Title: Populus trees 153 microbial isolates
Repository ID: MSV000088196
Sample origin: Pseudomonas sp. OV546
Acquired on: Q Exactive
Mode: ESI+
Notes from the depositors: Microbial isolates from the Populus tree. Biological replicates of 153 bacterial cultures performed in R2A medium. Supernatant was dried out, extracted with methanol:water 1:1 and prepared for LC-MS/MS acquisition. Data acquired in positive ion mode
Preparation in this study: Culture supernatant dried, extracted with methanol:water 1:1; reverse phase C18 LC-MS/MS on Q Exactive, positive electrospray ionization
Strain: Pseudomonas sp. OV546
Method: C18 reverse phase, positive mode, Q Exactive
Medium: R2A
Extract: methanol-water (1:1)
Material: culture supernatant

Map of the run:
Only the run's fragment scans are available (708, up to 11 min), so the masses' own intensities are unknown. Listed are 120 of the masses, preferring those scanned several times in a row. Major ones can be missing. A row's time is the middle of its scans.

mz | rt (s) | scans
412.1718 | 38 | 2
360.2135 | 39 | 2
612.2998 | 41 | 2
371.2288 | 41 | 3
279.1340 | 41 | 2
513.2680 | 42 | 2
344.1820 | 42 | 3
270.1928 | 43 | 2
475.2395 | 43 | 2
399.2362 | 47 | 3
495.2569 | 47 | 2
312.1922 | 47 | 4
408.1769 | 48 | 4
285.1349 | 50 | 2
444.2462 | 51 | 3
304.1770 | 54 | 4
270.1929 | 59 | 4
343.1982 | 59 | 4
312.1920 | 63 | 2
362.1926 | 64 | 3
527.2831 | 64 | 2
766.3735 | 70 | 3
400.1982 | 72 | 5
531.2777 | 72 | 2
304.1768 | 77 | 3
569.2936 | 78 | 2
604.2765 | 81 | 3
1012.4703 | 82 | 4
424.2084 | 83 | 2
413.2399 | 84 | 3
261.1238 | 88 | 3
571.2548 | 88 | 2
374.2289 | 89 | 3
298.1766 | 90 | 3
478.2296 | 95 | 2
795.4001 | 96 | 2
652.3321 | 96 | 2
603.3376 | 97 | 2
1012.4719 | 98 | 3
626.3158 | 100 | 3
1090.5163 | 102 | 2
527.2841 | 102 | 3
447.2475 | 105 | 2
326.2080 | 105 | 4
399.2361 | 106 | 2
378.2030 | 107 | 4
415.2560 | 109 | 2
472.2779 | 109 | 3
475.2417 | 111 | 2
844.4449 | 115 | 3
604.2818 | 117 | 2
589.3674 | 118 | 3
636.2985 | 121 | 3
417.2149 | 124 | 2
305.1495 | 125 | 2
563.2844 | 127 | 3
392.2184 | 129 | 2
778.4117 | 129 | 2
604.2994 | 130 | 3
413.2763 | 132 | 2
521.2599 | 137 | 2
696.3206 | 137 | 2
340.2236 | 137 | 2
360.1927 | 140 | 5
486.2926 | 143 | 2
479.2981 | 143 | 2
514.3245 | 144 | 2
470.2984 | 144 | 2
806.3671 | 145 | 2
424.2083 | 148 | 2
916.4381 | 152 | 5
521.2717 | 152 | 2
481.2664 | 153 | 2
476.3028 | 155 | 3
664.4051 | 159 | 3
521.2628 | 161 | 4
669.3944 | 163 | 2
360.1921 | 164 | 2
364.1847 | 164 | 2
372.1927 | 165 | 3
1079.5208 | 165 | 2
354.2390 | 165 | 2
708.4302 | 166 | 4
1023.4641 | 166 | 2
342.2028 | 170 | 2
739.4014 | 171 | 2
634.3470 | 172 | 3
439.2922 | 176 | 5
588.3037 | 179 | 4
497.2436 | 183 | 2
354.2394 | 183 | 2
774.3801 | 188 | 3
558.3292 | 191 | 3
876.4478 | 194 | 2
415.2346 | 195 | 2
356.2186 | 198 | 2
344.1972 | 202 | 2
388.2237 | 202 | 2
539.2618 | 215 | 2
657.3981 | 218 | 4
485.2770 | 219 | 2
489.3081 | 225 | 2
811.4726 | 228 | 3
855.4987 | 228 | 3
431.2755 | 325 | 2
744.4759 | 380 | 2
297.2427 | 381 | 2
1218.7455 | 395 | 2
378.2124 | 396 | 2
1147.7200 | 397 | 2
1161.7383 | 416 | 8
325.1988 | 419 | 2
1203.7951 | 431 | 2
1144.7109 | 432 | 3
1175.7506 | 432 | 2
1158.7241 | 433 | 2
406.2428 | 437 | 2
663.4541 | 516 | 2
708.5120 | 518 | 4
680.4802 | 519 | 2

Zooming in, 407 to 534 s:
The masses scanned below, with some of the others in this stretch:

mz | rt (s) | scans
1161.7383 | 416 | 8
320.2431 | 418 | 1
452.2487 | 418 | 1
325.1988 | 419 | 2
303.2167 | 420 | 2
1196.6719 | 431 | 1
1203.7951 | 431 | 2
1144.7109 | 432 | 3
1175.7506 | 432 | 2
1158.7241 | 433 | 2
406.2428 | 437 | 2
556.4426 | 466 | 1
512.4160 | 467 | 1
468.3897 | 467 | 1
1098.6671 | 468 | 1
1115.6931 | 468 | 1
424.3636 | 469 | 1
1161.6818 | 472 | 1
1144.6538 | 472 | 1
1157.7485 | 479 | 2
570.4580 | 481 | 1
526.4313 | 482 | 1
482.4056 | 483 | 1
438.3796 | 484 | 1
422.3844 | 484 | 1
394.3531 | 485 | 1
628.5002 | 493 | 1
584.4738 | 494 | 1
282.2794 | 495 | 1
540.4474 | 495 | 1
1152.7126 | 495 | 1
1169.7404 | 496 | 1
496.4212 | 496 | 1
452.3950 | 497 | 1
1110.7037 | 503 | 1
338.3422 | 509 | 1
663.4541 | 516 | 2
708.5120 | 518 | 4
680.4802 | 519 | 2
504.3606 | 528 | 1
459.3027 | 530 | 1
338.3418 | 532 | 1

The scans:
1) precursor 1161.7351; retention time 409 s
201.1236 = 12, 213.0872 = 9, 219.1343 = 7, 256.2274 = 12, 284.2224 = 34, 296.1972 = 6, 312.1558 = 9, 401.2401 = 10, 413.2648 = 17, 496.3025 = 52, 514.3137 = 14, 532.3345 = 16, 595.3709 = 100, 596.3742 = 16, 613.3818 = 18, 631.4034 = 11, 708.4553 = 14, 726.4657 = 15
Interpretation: Ion formula probably C54H101N10O17+. This ion alone may not settle the call.
Peak formulas, by exact mass:
- 201.1236 C9H17N2O3+
- 213.0872 C9H13N2O4+
- 219.1343 C9H19N2O4+
- 256.2274 C15H30NO2+
- 284.2224 C16H30NO3+
- 296.1972 C15H26N3O3+

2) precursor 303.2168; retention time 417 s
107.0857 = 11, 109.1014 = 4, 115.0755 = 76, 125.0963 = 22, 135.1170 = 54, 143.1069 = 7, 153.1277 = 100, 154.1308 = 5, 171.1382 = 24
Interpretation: Ion C16H31O5+, likely [M+H]+ of C16H30O5; structure open.
Ranked candidates for C16H30O5 [M+H]+:
- 3-(3-hydroxydecanoyloxy)hexanoic acid, CCCCCCCC(O)CC(=O)OC(CCC)CC(=O)O: 13%
- 3-(3-hydroxyhexanoyloxy)decanoic acid, CCCCCCCC(CC(=O)O)OC(=O)CC(O)CCC: 5%
- not listed: 82%
Peak formulas, by exact mass:
- 107.0857 C8H11+
- 109.1014 C8H13+ loss of C8H18O5
- 115.0755 C6H11O2+ loss of C10H20O3
- 125.0963 C8H13O+ loss of C8H18O4
- 135.1170 C10H15+
- 143.1069 C8H15O2+ loss of C8H16O3
- 153.1277 C10H17O+ loss of C6H14O4
- 171.1382 C10H19O2+ loss of C6H12O3

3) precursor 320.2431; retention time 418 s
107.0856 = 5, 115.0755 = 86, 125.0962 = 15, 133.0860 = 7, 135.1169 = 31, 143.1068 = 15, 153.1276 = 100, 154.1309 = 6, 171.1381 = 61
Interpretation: Elutes with scan 2, and together they fit one molecule, C16H30O5, as [M+H]+ there and [M+NH4]+ here. So this ion is probably C16H34NO5+.
Ranked candidates for C16H30O5 [M+NH4]+:
- 3-(3-hydroxydecanoyloxy)hexanoic acid, CCCCCCCC(O)CC(=O)OC(CCC)CC(=O)O: 18%
- 3-(3-hydroxyhexanoyloxy)decanoic acid, CCCCCCCC(CC(=O)O)OC(=O)CC(O)CCC: 10%
- CC(CCCCCCCC(=O)O)OC1CCC(O)C(C)O1 (in silico): 3%
- not listed: 69%
Peak formulas, by exact mass:
- 107.0856 C8H11+
- 115.0755 C6H11O2+
- 125.0962 C8H13O+
- 133.0860 C6H13O3+ loss of C10H21NO2
- 135.1169 C10H15+
- 143.1068 C8H15O2+ loss of C8H19NO3
- 153.1276 C10H17O+
- 171.1381 C10H19O2+ loss of C6H15NO3

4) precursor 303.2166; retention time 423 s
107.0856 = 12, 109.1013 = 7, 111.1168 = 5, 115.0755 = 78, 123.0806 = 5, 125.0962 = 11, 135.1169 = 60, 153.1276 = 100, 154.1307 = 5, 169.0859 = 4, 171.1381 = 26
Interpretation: Ion C16H31O5+, likely [M+H]+ of C16H30O5; structure open.
Ranked candidates for C16H30O5 [M+H]+:
- 3-(3-hydroxydecanoyloxy)hexanoic acid, CCCCCCCC(O)CC(=O)OC(CCC)CC(=O)O: 13%
- 3-(3-hydroxyhexanoyloxy)decanoic acid, CCCCCCCC(CC(=O)O)OC(=O)CC(O)CCC: 5%
- not listed: 82%
Peak formulas, by exact mass:
- 107.0856 C8H11+
- 109.1013 C8H13+ loss of C8H18O5
- 111.1168 C8H15+ loss of C8H16O5
- 115.0755 C6H11O2+ loss of C10H20O3
- 123.0806 C8H11O+
- 125.0962 C8H13O+ loss of C8H18O4
- 135.1169 C10H15+
- 153.1276 C10H17O+ loss of C6H14O4
- 171.1381 C10H19O2+ loss of C6H12O3

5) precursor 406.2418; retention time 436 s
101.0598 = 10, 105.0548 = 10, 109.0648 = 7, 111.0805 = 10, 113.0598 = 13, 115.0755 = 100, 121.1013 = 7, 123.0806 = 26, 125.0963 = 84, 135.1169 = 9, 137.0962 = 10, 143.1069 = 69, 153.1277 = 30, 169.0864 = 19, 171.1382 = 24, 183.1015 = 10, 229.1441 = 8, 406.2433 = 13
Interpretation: Ion formula probably C19H36NO8+.
Peak formulas, by exact mass:
- 101.0598 C5H9O2+
- 105.0548 C4H9O3+
- 109.0648 C7H9O+
- 111.0805 C7H11O+
- 113.0598 C6H9O2+
- 115.0755 C6H11O2+
- 121.1013 C9H13+
- 123.0806 C8H11O+
- 125.0963 C8H13O+
- 135.1169 C10H15+
- 137.0962 C9H13O+
- 143.1069 C8H15O2+
- 153.1277 C10H17O+
- 169.0864 C9H13O3+
- 171.1382 C10H19O2+
- 183.1015 C10H15O3+
- 229.1441 C12H21O4+ loss of C7H15NO4
- 406.2433 C19H36NO8+ (precursor)

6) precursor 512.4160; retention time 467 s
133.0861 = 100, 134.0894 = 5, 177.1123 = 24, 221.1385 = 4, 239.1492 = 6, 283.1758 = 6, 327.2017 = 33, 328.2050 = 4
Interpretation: Ion C26H58NO8+, likely [M+NH4]+ of C26H54O8; structure open. Likely class: Organooxygen compounds.
Ranked candidates for C26H54O8 [M+NH4]+:
- Dodecylheptaglycol, CCCCCCCCCCCCOCCOCCOCCOCCOCCOCCOCCO: 38%
- CCCCCCCCCCC(C)OCCOCCOCCOCCOCCOCCOCCO (in silico): 4%
- CCCCCCCC(CCCC)OCCOCCOCCOCCOCCOCCOCCO: 4%
- not listed: 54%
Peak formulas, by exact mass:
- 133.0861 C6H13O3+
- 177.1123 C8H17O4+
- 221.1385 C10H21O5+
- 239.1492 C10H23O6+
- 283.1758 C12H27O7+
- 327.2017 C14H31O8+ loss of C12H27N

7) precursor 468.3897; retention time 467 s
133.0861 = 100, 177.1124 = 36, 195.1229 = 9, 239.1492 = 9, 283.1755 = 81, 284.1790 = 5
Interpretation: Ion C24H54NO7+, likely [M+NH4]+ of C24H50O7; structure open. Likely class: Organooxygen compounds.
Peak formulas, by exact mass:
- 195.1229 C8H19O5+
- 239.1492 C10H23O6+
- 283.1755 C12H27O7+ loss of C12H27N

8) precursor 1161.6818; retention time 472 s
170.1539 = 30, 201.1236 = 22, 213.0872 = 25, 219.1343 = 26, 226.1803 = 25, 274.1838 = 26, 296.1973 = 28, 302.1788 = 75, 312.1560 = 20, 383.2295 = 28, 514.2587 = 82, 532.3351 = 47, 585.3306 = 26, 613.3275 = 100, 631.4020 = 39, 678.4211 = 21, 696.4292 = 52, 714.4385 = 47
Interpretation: Fragments with one fitting formula: 170.1539 C10H20NO+.

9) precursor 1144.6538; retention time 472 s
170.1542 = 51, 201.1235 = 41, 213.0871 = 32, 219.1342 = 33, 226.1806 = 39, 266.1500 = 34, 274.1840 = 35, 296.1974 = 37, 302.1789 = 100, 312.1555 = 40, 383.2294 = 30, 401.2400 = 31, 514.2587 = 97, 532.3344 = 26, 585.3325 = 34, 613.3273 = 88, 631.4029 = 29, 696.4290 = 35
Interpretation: Fragments with one fitting formula: 170.1542 C10H20NO+.

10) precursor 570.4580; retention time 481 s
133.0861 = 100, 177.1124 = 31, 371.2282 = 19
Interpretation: Ion C29H64NO9+, likely [M+NH4]+ of C29H60O9; structure open. Likely class: Organooxygen compounds.
Ranked candidates for C29H60O9 [M+NH4]+:
- CCCCCCCCCCCC(C)OCCOCCOCCOCCOCCOCCOCCOCCO: 27%
- CCCCCCCCCCCCCOCCOCCOCCOCCOCCOCCOCCOCCO: 18%
- not listed: 55%
Peak formulas, by exact mass:
- 133.0861 C6H13O3+
- 177.1124 C8H17O4+
- 371.2282 C16H35O9+ loss of C13H29N

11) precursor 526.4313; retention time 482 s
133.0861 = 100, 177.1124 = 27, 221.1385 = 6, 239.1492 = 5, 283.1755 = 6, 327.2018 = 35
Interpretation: Ion C27H60NO8+, likely [M+NH4]+ of C27H56O8; structure open. Likely class: Organooxygen compounds.
Ranked candidates for C27H56O8 [M+NH4]+:
- CCCCCCCCCCCCCOCCOCCOCCOCCOCCOCCOCCO: 17%
- CCCCCCCCCCCC(C)OCCOCCOCCOCCOCCOCCOCCO (in silico): 9%
- not listed: 74%
Peak formulas, by exact mass:
- 239.1492 C10H23O6+
- 283.1755 C12H27O7+
- 327.2018 C14H31O8+ loss of C13H29N

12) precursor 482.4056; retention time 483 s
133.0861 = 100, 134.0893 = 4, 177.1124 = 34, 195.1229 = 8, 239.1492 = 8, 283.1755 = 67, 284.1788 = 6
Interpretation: Ion C25H56NO7+, likely [M+NH4]+ of C25H52O7; structure open. Likely class: Organooxygen compounds.
Ranked candidates for C25H52O7 [M+NH4]+:
- CCCCCCCCCCCCCOCCOCCOCCOCCOCCOCCO: 24%
- CCCCCCCCCCCC(C)OCCOCCOCCOCCOCCOCCO (in silico): 8%
- not listed: 68%
Peak formulas, by exact mass:
- 195.1229 C8H19O5+
- 239.1492 C10H23O6+
- 283.1755 C12H27O7+ loss of C13H29N

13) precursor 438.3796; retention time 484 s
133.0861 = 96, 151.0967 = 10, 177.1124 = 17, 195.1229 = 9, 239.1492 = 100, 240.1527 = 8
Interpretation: Ion C23H52NO6+, likely [M+NH4]+ of C23H48O6; structure open. Likely class: Organooxygen compounds.
Ranked candidates for C23H48O6 [M+NH4]+:
- 2-[2-[2-[2-(2-tridecoxyethoxy)ethoxy]ethoxy]ethoxy]ethanol, CCCCCCCCCCCCCOCCOCCOCCOCCOCCO: 13%
- CCCCCCCCCCCC(C)OCCOCCOCCOCCOCCO (in silico): 12%
- not listed: 75%
Peak formulas, by exact mass:
- 151.0967 C6H15O4+
- 195.1229 C8H19O5+
- 239.1492 C10H23O6+ loss of C13H29N

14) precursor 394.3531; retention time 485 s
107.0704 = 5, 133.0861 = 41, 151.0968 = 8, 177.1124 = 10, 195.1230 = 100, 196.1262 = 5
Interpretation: Ion C21H48NO5+, likely [M+NH4]+ of C21H44O5; structure open. Likely class: Organooxygen compounds.
Ranked candidates for C21H44O5 [M+NH4]+:
- 2-[2-[2-(2-tridecoxyethoxy)ethoxy]ethoxy]ethanol, CCCCCCCCCCCCCOCCOCCOCCOCCO: 43%
- 2-[2-[2-(2-tridecan-7-yloxyethoxy)ethoxy]ethoxy]ethanol, CCCCCCC(CCCCCC)OCCOCCOCCOCCO: 3%
- CCCCCCCCCCCC(C)OCCOCCOCCOCCO (in silico): 3%
- not listed: 51%
Peak formulas, by exact mass:
- 107.0704 C4H11O3+
- 151.0968 C6H15O4+
- 195.1230 C8H19O5+ loss of C13H29N

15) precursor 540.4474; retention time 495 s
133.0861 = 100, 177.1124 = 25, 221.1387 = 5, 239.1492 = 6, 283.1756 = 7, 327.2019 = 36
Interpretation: Tentatively CCCCCCCCCCCCCCOCCOCCOCCOCCOCCOCCOCCO or a related isomer (C28H58O8, [M+NH4]+). Likely class: Organooxygen compounds.
Peak formulas, by exact mass:
- 239.1492 C10H23O6+
- 283.1756 C12H27O7+
- 327.2019 C14H31O8+

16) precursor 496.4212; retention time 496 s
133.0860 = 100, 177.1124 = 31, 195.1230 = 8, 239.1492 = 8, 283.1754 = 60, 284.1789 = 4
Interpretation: Ion C26H58NO7+, likely [M+NH4]+ of C26H54O7; structure open. Likely class: Organooxygen compounds.
Ranked candidates for C26H54O7 [M+NH4]+:
- 3,6,9,12,15,18-Hexaoxadotriacontan-1-ol, CCCCCCCCCCCCCCOCCOCCOCCOCCOCCOCCO: 43%
- CCCCCCCCCCCCC(C)OCCOCCOCCOCCOCCOCCO (in silico): 7%
- not listed: 50%
Peak formulas, by exact mass:
- 195.1230 C8H19O5+
- 239.1492 C10H23O6+
- 283.1754 C12H27O7+

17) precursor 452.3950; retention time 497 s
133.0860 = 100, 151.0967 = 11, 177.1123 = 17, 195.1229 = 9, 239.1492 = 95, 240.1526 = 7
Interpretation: Ion C24H54NO6+, likely [M+NH4]+ of C24H50O6; structure open. Likely class: Organooxygen compounds.
Peak formulas, by exact mass:
- 151.0967 C6H15O4+
- 195.1229 C8H19O5+
- 239.1492 C10H23O6+

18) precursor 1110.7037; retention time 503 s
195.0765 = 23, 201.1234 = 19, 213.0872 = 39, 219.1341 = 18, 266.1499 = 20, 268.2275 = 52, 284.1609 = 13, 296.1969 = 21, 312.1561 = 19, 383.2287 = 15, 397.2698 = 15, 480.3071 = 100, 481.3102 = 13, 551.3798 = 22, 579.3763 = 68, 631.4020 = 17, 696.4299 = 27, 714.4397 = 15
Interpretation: No confident match or formula.

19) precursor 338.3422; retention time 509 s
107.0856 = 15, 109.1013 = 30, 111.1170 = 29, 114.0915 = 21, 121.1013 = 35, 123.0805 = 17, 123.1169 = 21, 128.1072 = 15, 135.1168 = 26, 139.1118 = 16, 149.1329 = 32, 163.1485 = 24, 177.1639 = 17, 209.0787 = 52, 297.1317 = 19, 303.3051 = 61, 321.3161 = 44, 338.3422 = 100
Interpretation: Ion C22H44NO+, likely [M+H]+ of C22H43NO; structure open.
Peak formulas, by exact mass:
- 107.0856 C8H11+
- 109.1013 C8H13+
- 111.1170 C8H15+
- 114.0915 C6H12NO+
- 121.1013 C9H13+
- 123.0805 C8H11O+
- 123.1169 C9H15+
- 128.1072 C7H14NO+
- 135.1168 C10H15+
- 139.1118 C9H15O+ loss of C13H29N
- 149.1329 C11H17+
- 163.1485 C12H19+
- 177.1639 C13H21+
- 303.3051 C22H39+ loss of H2O + NH3
- 321.3161 C22H41O+ loss of NH3
- 338.3422 C22H44NO+ (precursor)

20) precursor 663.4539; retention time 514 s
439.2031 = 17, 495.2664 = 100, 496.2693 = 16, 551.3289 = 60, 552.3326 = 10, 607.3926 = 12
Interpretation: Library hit: Tris(2,4-di-tert-butylphenyl)phosphate; C42H63O4P; [M+H]+; CC(C)(C)c1ccc(OP(=O)(Oc2ccc(C(C)(C)C)cc2C(C)(C)C)Oc2ccc(C(C)(C)C)cc2C(C)(C)C)c(C(C)(C)C)c1. Compound class: Organic acids and derivatives > Organic phosphoric acids and derivatives.
Peak formulas, by exact mass:
- 439.2031 C26H32O4P+
- 495.2664 C30H40O4P+ loss of C12H24
- 551.3289 C34H48O4P+ loss of C8H16
- 607.3926 C38H56O4P+ loss of C4H8

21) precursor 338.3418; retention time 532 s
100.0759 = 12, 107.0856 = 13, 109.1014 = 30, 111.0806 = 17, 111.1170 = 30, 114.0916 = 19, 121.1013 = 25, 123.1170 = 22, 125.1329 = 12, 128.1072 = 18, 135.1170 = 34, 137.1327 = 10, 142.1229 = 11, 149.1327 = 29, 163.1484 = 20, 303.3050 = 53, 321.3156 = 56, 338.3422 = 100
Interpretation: Lipid FA 22:1 amide (C22H43NO, [M+H]+), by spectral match.
Peak formulas, by exact mass:
- 109.1014 C8H13+
- 111.1170 C8H15+
- 114.0916 C6H12NO+
- 121.1013 C9H13+
- 123.1170 C9H15+
- 125.1329 C9H17+
- 128.1072 C7H14NO+
- 135.1170 C10H15+
- 137.1327 C10H17+
- 142.1229 C8H16NO+ loss of C14H28
- 149.1327 C11H17+
- 163.1484 C12H19+
- 303.3050 C22H39+ loss of H2O + NH3
- 321.3156 C22H41O+ loss of NH3
- 338.3422 C22H44NO+ (precursor)

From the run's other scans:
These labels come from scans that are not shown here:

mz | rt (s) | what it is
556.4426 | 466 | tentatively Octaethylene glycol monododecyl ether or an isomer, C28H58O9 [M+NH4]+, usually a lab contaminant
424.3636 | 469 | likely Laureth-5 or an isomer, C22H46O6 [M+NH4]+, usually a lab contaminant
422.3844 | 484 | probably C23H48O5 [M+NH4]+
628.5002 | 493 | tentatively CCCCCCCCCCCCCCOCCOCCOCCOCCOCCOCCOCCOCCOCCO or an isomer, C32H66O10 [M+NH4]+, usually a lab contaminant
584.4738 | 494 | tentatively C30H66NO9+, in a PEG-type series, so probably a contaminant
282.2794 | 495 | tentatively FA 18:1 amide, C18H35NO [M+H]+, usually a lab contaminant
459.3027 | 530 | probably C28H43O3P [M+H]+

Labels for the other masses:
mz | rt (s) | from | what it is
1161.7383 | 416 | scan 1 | tentatively C54H101N10O17+
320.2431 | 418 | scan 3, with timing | probably [M+NH4]+ of the molecule that gives 303.2167 (C16H30O5)
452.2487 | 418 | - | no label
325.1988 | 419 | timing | probably [M+Na]+ of the molecule that gives 303.2167 (C16H30O5)
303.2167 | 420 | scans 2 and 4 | probably C16H30O5 [M+H]+
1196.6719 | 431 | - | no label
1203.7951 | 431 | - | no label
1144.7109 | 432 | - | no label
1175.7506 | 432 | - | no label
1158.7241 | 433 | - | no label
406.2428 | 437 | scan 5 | tentatively C19H36NO8+
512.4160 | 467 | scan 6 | probably C26H54O8 [M+NH4]+
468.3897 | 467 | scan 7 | probably C24H50O7 [M+NH4]+
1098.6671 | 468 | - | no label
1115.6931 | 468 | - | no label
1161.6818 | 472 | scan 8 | no label
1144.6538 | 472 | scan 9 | no label
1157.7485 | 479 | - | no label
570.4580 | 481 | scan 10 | probably C29H60O9 [M+NH4]+, in a PEG-type series, so probably a contaminant
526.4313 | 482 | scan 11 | probably C27H56O8 [M+NH4]+, in a PEG-type series, so probably a contaminant
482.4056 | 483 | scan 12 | probably C25H52O7 [M+NH4]+, in a PEG-type series, so probably a contaminant
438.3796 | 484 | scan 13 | probably C23H48O6 [M+NH4]+, in a PEG-type series, so probably a contaminant
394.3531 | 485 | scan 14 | probably C21H44O5 [M+NH4]+, in a PEG-type series, so probably a contaminant
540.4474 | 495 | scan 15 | tentatively CCCCCCCCCCCCCCOCCOCCOCCOCCOCCOCCOCCO or an isomer, C28H58O8 [M+NH4]+, usually a lab contaminant
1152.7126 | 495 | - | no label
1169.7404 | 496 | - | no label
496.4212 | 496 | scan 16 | probably C26H54O7 [M+NH4]+, in a PEG-type series, so probably a contaminant
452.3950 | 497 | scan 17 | probably C24H50O6 [M+NH4]+, in a PEG-type series, so probably a contaminant
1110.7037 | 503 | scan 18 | no label
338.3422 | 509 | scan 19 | probably C22H43NO [M+H]+
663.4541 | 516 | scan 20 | putatively Tris(2,4-di-tert-butylphenyl)phosphate, C42H63O4P [M+H]+, usually a lab contaminant
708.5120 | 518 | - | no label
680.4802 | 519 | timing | probably [M+NH4]+ of the molecule that gives 663.4541 (putatively Tris(2,4-di-tert-butylphenyl)phosphate), usually a lab contaminant
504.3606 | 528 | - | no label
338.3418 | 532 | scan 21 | putatively FA 22:1 amide, C22H43NO [M+H]+, usually a lab contaminant

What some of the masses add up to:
- At 420 s, 3 masses probably come from one molecule, C16H30O5: 303.2167 [M+H]+, 325.1988 [M+Na]+ and 320.2431 [M+NH4]+.
- At 516 s, 2 masses probably come from one molecule, putatively Tris(2,4-di-tert-butylphenyl)phosphate (C42H63O4P), usually a lab contaminant: 663.4541 [M+H]+ and 680.4802 [M+NH4]+.